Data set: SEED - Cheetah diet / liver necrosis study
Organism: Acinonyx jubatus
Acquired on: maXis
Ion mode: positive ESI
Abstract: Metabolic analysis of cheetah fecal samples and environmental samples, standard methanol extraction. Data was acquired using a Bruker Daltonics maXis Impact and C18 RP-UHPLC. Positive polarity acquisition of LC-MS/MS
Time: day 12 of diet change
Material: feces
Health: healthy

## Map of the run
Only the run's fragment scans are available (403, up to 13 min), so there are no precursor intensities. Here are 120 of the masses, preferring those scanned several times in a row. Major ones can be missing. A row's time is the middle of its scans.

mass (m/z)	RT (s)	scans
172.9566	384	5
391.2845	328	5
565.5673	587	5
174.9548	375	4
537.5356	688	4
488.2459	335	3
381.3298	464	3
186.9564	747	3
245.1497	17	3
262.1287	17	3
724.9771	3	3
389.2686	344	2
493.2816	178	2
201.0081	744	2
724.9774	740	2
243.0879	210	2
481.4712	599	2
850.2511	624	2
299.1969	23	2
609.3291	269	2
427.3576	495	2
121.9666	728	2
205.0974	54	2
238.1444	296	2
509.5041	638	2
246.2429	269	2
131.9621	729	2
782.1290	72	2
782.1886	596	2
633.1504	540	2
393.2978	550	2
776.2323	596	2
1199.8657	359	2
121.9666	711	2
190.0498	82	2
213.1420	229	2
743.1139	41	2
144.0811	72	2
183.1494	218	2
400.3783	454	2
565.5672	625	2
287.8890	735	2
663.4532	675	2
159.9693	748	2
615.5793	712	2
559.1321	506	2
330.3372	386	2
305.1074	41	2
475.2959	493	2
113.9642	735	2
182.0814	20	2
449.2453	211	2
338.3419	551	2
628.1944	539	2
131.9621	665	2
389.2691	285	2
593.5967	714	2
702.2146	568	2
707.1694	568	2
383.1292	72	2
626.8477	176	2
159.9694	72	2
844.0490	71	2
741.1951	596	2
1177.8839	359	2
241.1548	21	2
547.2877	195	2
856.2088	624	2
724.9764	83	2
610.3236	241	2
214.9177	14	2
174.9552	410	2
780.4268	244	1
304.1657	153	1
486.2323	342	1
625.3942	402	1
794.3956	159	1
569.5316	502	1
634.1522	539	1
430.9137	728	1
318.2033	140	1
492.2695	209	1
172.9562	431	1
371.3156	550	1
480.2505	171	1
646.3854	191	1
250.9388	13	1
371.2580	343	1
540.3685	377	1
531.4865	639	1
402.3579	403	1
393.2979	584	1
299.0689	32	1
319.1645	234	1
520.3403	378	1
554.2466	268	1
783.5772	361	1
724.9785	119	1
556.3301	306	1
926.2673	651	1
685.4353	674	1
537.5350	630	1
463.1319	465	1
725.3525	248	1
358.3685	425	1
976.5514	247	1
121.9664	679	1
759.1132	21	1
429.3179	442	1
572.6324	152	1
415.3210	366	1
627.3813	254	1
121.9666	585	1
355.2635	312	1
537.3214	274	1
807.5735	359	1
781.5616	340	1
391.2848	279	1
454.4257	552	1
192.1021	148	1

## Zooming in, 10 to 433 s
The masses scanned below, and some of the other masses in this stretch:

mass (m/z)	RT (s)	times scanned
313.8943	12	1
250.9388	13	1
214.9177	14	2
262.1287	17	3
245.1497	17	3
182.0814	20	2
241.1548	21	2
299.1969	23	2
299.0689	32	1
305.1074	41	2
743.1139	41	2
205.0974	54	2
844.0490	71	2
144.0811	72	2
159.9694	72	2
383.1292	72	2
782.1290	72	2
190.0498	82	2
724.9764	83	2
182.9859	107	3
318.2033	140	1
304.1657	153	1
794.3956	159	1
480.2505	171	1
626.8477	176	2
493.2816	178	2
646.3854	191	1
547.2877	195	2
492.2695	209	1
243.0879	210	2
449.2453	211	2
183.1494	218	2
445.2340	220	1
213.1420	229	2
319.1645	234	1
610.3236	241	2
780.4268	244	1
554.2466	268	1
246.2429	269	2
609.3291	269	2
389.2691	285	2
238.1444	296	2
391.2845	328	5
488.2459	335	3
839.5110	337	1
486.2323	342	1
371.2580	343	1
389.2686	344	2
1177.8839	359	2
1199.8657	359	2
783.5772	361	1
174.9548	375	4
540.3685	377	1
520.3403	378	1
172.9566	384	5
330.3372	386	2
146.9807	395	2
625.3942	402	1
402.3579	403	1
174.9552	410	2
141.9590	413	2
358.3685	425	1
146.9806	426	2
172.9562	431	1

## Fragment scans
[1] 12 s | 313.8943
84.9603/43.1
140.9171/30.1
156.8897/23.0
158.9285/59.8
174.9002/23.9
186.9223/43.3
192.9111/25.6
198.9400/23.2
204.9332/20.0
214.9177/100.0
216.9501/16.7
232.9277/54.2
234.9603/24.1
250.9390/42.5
Reads as inorganic or metal-containing ion.

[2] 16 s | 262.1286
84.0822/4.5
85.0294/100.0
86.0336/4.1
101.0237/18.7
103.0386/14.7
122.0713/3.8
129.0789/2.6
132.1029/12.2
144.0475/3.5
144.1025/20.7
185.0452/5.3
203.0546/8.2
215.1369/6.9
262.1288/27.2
acylcarnitine; CAR 4:1;O2; C11H19NO6; [M+H]+.
Peak assignments: 262.1288 = precursor; 203.0546 = C8H11O6+ (C3H9N lost); 185.0452 = C8H9O5+; 144.1025 = C7H14NO2+; 132.1029 = C6H14NO2+; 103.0386 = C4H7O3+; 101.0237 = C4H5O3+; 85.0294 = C4H5O2+

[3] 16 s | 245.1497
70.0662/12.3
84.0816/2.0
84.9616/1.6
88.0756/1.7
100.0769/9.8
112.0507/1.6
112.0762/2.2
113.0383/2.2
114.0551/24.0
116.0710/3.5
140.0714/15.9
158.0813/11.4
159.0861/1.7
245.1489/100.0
Likely formula C11H21N2O4 ([M]+, ion C11H21N2O4+). Class: Carboxylic acids and derivatives.
Ranked candidates for C11H21N2O4 [M]+: C[N+](C)(C)C(CO)C(=O)N1CCCC1C(=O)O (in silico) (0.18); something else (0.82)
Peak assignments: 245.1489 = precursor; 158.0813 = C7H12NO3+ (C4H9NO lost); 140.0714 = C7H10NO2+; 116.0710 = C5H10NO2+; 114.0551 = C5H8NO2+; 113.0383 = C9H5+; 112.0762 = C6H10NO+; 100.0769 = C5H10NO+; 88.0756 = C4H10NO+; 84.0816 = C5H10N+; 70.0662 = C4H8N+

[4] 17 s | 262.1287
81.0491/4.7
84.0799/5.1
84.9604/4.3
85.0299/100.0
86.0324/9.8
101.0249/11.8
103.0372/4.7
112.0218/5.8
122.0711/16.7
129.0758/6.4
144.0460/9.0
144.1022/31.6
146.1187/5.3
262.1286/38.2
[M+H]+ of CAR 4:1;O2, C11H19NO6 (rule-based lipid annotation).
Peak assignments: 262.1286 = precursor; 146.1187 = C7H16NO2+; 144.1022 = C7H14NO2+

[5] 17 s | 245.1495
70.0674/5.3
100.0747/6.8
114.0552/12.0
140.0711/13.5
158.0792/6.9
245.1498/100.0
Composition C11H21N2O4+; not identified further.
Peak assignments: 245.1498 = precursor; 140.0711 = C7H10NO2+; 114.0552 = C5H8NO2+

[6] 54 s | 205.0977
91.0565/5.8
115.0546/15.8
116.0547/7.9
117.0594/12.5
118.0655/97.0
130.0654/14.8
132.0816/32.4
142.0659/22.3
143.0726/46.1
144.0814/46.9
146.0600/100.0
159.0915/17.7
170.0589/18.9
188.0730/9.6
Tryptophan, C11H12N2O2, [M+H]+, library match (level 2). SMILES NC(Cc1c[nH]c2ccccc12)C(=O)O. (Organoheterocyclic compounds / Indoles and derivatives).
Peak assignments: 159.0915 = C10H11N2+ tryptophan immonium; 146.0600 = C9H8NO+ (C2H5NO lost); 144.0814 = C10H10N+ (CH3NO2 lost); 143.0726 = C10H9N+•; 142.0659 = C10H8N+ (CH5NO2 lost); 132.0816 = C9H10N+ (C2H3NO2 lost); 130.0654 = C9H8N+ indolylmethyl (quinolinium); 118.0655 = C8H8N+ (C3H5NO2 lost); 115.0546 = C9H7+ (C2H6N2O2 lost)

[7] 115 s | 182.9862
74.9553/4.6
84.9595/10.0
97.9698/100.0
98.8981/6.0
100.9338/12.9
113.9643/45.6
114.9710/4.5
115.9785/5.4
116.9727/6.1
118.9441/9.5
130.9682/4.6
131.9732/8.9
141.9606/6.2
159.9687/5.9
Reads as inorganic or metal-containing ion.

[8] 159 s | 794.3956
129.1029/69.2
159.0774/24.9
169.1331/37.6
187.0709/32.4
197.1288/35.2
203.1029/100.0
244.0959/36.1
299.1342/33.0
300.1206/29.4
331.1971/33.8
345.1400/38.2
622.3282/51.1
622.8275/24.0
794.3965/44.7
Small ions: 159.0774 C6H11N2O3+, 129.1029 C6H13N2O+.

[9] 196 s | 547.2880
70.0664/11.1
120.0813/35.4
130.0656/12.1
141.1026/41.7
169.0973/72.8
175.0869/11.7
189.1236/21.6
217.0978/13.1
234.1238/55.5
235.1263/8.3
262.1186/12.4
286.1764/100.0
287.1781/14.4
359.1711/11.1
Likely formula C26H38N6O7 ([M+H]+, ion C26H39N6O7+). Class: Polypeptides.
Ranked candidates for C26H38N6O7 [M+H]+: CC(NC(=O)C1CCCN1C(=O)C(Cc1ccccc1)NC(=O)C(N)CC(N)=O)C(=O)NC(C(=O)O)C(C)C (in silico) (0.23); something else (0.77)
Peak assignments: 359.1711 = C18H23N4O4+; 286.1764 = C13H24N3O4+; 262.1186 = C13H16N3O3+; 234.1238 = C12H16N3O2+; 217.0978 = C12H13N2O2+; 189.1236 = C8H17N2O3+; 175.0869 = C10H11N2O+; 169.0973 = C8H13N2O2+; 141.1026 = C7H13N2O+; 130.0656 = C9H8N+; 120.0813 = C8H10N+

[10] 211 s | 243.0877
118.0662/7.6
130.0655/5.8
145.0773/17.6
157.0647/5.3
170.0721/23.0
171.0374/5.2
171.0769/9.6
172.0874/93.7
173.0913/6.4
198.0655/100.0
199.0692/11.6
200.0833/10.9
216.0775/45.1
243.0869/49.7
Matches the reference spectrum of lumichrome. Formula C12H10N4O2, ion [M+H]+, structure c1(C)cc2nc3[nH]c(=O)[nH]c(=O)c3nc2cc1C. (Pteridines and derivatives).
Peak assignments: 243.0869 = precursor; 216.0775 = C11H10N3O2+ (HCN lost); 200.0833 = C11H10N3O+ (HNCO lost); 172.0874 = C10H10N3+ (C2HNO2 lost); 170.0721 = C10H8N3+ (C2H3NO2 lost); 145.0773 = C9H9N2+ (C3H2N2O2 lost); 130.0655 = C9H8N+; 118.0662 = C8H8N+

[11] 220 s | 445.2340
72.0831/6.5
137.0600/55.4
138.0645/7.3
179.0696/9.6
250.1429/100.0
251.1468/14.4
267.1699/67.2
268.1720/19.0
Composition C24H33N2O6+; not identified further.

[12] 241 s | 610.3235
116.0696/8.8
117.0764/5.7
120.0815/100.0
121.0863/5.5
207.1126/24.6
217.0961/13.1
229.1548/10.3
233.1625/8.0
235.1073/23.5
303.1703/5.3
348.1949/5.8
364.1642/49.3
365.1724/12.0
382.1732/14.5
Likely formula C32H43N5O7 ([M+H]+, ion C32H44N5O7+). Class: Polypeptides.
Ranked candidates for C32H43N5O7 [M+H]+: CC(C)CC(NC(=O)C(Cc1ccccc1)NC(=O)C(CO)NC(=O)C(N)Cc1ccccc1)C(=O)N1CCCC1C(=O)O (in silico) (0.14); CCC(C)C(NC(=O)C(Cc1ccccc1)NC(=O)C(CO)NC(=O)C(N)Cc1ccccc1)C(=O)N1CCCC1C(=O)O (in silico) (0.10); something else (0.76)
Peak assignments: 382.1732 = C16H24N5O6+; 365.1724 = C18H25N2O6+; 364.1642 = C18H24N2O6+•; 303.1703 = C17H23N2O3+; 235.1073 = C10H13N5O2+•; 229.1548 = C11H21N2O3+; 217.0961 = C10H11N5O+•; 207.1126 = C11H15N2O2+; 120.0815 = C8H10N+

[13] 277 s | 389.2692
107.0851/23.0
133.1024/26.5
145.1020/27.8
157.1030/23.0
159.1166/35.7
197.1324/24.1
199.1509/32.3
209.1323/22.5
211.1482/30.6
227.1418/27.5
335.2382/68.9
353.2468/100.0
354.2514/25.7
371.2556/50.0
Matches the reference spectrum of 3alpha,6beta,7beta,12alpha-Tetrahydroxy-5beta-cholan-24-oic Acid. Formula C24H40O6, ion [M+H-2H2O]+, structure CC(CCC(=O)O)C1CCC2C3C(O)C(O)C4CC(O)CCC4(C)C3CC(O)C12C. Compound class: Steroids and steroid derivatives.
Peak assignments: 335.2382 = C24H31O+ (3 H2O lost); 211.1482 = C16H19+; 209.1323 = C16H17+; 197.1324 = C15H17+; 159.1166 = C12H15+; 145.1020 = C11H13+; 133.1024 = C10H13+; 107.0851 = C8H11+

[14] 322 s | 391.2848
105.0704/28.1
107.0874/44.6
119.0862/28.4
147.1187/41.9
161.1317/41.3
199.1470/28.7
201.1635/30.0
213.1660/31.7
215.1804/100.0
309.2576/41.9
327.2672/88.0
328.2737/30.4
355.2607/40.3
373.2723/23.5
Level 2: 12-Ketolithocholic acid | C24H38O4 | [M+H]+ | CC(CCC(=O)O)C1CCC2C3CCC4CC(O)CCC4(C)C3CC(=O)C12C. (Lipids and lipid-like molecules > Steroids and steroid derivatives).
Peak assignments: 309.2576 = C23H33+; 215.1804 = C16H23+; 201.1635 = C15H21+; 119.0862 = C9H11+; 105.0704 = C8H9+

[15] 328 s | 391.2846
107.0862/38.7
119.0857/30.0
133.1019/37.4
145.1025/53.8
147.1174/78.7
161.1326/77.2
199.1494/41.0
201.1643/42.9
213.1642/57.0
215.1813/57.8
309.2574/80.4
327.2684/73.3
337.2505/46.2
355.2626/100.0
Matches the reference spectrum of 12-Ketolithocholic acid. Formula C24H38O4, ion [M+H]+, structure CC(CCC(=O)O)C1CCC2C3CCC4CC(O)CCC4(C)C3CC(=O)C12C. Belongs to Steroids and steroid derivatives.
Peak assignments: 327.2684 = C23H35O+ (CH2O2 + H2O lost); 309.2574 = C23H33+; 213.1642 = C16H21+; 201.1643 = C15H21+; 199.1494 = C15H19+; 161.1326 = C12H17+; 147.1174 = C11H15+; 145.1025 = C11H13+; 133.1019 = C10H13+; 119.0857 = C9H11+; 107.0862 = C8H11+

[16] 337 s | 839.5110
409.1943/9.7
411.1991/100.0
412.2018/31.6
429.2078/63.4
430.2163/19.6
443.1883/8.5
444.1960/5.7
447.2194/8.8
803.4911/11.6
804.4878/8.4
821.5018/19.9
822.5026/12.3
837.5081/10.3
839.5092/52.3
Losses from the precursor: H2O to 821.5018, 2 H2O to 803.4911.

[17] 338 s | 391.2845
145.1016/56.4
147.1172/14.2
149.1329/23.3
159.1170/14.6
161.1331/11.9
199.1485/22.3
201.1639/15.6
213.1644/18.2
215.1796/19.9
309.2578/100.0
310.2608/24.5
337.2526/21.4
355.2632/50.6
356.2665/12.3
C24H38O4, seen as [M+H]+. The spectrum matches 12-Ketolithocholic acid, CC(CCC(=O)O)C1CCC2C3CCC4CC(O)CCC4(C)C3CC(=O)C12C (MSI level 2). Compound class: Lipids and lipid-like molecules / Steroids and steroid derivatives.
Peak assignments: 355.2632 = C24H35O2+ (2 H2O lost); 337.2526 = C24H33O+ (3 H2O lost); 309.2578 = C23H33+; 215.1796 = C16H23+; 213.1644 = C16H21+; 201.1639 = C15H21+; 199.1485 = C15H19+; 161.1331 = C12H17+; 159.1170 = C12H15+; 149.1329 = C11H17+; 147.1172 = C11H15+; 145.1016 = C11H13+

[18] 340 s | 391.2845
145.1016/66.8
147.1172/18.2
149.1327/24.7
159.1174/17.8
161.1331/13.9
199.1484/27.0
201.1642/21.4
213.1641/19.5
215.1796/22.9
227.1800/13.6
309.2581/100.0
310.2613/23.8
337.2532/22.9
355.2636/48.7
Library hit: 12-Ketolithocholic acid; C24H38O4; [M+H]+; CC(CCC(=O)O)C1CCC2C3CCC4CC(O)CCC4(C)C3CC(=O)C12C. Compound class: Steroids and steroid derivatives.
Peak assignments: 355.2636 = C24H35O2+ (2 H2O lost); 337.2532 = C24H33O+ (3 H2O lost); 309.2581 = C23H33+; 227.1800 = C17H23+; 215.1796 = C16H23+; 213.1641 = C16H21+; 201.1642 = C15H21+; 199.1484 = C15H19+; 161.1331 = C12H17+; 159.1174 = C12H15+; 149.1327 = C11H17+; 147.1172 = C11H15+; 145.1016 = C11H13+

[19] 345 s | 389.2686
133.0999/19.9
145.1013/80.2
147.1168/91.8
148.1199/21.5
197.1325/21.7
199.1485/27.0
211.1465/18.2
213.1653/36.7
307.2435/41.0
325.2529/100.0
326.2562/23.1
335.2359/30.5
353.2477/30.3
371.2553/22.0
Composition C24H37O4+; not identified further. Class: Steroids and steroid derivatives.
Peak assignments: 353.2477 = C24H33O2+ (2 H2O lost); 325.2529 = C23H33O+ (CH2O2 + H2O lost); 307.2435 = C23H31+; 213.1653 = C16H21+; 199.1485 = C15H19+; 197.1325 = C15H17+; 147.1168 = C11H15+; 145.1013 = C11H13+

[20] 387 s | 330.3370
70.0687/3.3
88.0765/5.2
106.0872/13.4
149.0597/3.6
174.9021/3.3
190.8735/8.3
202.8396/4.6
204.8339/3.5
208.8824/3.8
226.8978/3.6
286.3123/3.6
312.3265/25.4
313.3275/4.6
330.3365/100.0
Composition C20H44NO2+; not identified further.
Ranked candidates for C20H43NO2 [M+H]+: 2-[hexadecyl(2-hydroxyethyl)amino]ethanol, CCCCCCCCCCCCCCCCN(CCO)CCO (0.10); something else (0.90)
Peak assignments: 330.3365 = precursor; 312.3265 = C20H42NO+ (H2O lost); 286.3123 = C18H40NO+ (C2H4O lost); 106.0872 = C4H12NO2+; 88.0765 = C4H10NO+

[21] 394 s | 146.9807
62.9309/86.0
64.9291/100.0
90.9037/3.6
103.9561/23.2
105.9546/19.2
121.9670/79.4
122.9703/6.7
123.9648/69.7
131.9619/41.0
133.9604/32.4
Reads as inorganic or metal-containing ion.

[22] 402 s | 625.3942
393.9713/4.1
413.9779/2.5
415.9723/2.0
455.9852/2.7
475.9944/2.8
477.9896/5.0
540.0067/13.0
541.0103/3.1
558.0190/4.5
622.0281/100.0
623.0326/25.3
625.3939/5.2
Best ion formula, uncertain: C34H57O10+. This spectrum alone may not be enough to confirm it. Much of the strong signal is not assigned to this ion.

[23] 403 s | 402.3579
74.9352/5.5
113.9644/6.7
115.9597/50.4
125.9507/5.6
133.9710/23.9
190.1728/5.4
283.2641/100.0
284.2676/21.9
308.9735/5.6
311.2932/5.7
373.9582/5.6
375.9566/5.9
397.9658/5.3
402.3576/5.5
Best ion formula, uncertain: C23H48NO4+.
Ranked candidates: 2-hexadecanoyloxyethyl-bis(2-hydroxyethyl)-methylazanium, CCCCCCCCCCCCCCCC(=O)OCC[N+](C)(CCO)CCO as [M]+ (0.24); 2-[2-[2-(methylamino)ethoxy]ethoxy]ethyl hexadecanoate, CCCCCCCCCCCCCCCC(=O)OCCOCCOCCNC as [M+H]+ (0.05); something else (0.71)
Peak assignments: 402.3576 = precursor; 283.2641 = C18H35O2+

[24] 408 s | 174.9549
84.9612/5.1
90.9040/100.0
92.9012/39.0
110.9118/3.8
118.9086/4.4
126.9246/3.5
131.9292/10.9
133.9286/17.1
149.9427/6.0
Reads as inorganic or metal-containing ion.

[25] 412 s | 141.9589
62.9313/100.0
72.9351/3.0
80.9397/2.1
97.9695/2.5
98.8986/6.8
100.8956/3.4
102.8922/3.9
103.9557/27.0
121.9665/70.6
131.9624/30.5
Reads as inorganic or metal-containing ion.

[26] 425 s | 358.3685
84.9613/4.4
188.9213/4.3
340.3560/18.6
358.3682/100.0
Best ion formula, uncertain: C22H48NO2+.

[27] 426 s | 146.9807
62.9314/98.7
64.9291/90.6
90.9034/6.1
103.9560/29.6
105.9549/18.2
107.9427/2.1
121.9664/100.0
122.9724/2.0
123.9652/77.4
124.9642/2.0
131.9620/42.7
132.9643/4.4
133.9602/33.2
Reads as inorganic or metal-containing ion.

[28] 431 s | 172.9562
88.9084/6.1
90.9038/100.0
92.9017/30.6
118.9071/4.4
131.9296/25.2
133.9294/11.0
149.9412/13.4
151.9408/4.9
Reads as inorganic or metal-containing ion.

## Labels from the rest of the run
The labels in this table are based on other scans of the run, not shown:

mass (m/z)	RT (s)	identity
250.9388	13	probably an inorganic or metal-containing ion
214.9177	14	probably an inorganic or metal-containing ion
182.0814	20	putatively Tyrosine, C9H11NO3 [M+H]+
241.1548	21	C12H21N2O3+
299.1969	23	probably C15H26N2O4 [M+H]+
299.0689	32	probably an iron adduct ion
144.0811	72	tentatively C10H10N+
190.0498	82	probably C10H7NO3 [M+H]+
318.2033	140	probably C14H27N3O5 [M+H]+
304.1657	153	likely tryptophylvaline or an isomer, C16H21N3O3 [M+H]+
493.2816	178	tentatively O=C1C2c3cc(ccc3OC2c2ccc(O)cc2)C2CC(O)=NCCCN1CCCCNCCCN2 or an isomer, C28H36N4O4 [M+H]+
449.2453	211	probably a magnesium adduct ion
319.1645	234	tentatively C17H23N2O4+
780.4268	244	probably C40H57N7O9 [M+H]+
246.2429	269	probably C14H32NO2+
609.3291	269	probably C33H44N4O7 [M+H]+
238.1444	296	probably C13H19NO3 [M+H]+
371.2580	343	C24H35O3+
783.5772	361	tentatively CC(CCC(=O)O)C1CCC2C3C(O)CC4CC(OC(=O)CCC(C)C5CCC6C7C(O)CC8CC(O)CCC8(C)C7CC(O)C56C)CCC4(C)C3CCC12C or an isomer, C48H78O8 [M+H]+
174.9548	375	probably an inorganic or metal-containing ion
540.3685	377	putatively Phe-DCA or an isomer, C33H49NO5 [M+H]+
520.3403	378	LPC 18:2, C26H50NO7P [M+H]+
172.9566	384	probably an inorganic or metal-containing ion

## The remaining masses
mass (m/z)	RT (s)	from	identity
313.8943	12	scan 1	probably an inorganic or metal-containing ion
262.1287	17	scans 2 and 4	CAR 4:1;O2, C11H19NO6 [M+H]+
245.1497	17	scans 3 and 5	probably C11H21N2O4 [M]+
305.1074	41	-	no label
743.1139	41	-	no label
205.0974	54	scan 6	putatively Tryptophan, C11H12N2O2 [M+H]+
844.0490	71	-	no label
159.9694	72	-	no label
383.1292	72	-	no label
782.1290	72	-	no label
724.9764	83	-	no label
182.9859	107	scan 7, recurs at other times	probably an inorganic or metal-containing ion (perhaps background, or a peak's tail)
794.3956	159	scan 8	no label
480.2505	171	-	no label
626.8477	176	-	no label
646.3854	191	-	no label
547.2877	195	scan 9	probably C26H38N6O7 [M+H]+
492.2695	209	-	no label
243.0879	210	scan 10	putatively lumichrome, C12H10N4O2 [M+H]+
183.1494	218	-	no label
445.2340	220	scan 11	probably C24H33N2O6+
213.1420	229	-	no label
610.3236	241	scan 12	probably C32H43N5O7 [M+H]+
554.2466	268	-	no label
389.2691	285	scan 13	putatively 3alpha,6beta,7beta,12alpha-Tetrahydroxy-5beta-cholan-24-oic Acid, C24H40O6 [M+H-2H2O]+
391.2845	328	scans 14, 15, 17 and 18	putatively 12-Ketolithocholic acid, C24H38O4 [M+H]+
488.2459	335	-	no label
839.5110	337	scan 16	no label
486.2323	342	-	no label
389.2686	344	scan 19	C24H37O4+
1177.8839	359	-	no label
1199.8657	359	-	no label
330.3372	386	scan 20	C20H44NO2+
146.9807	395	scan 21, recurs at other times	probably an inorganic or metal-containing ion (perhaps background, or a peak's tail)
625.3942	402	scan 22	tentatively C34H57O10+ (the spectrum may be mixed)
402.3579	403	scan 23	tentatively C23H48NO4+
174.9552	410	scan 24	probably an inorganic or metal-containing ion
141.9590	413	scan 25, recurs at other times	probably an inorganic or metal-containing ion (perhaps background, or a peak's tail)
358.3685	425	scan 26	tentatively C22H48NO2+
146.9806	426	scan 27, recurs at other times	probably an inorganic or metal-containing ion (perhaps background, or a peak's tail)
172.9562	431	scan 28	probably an inorganic or metal-containing ion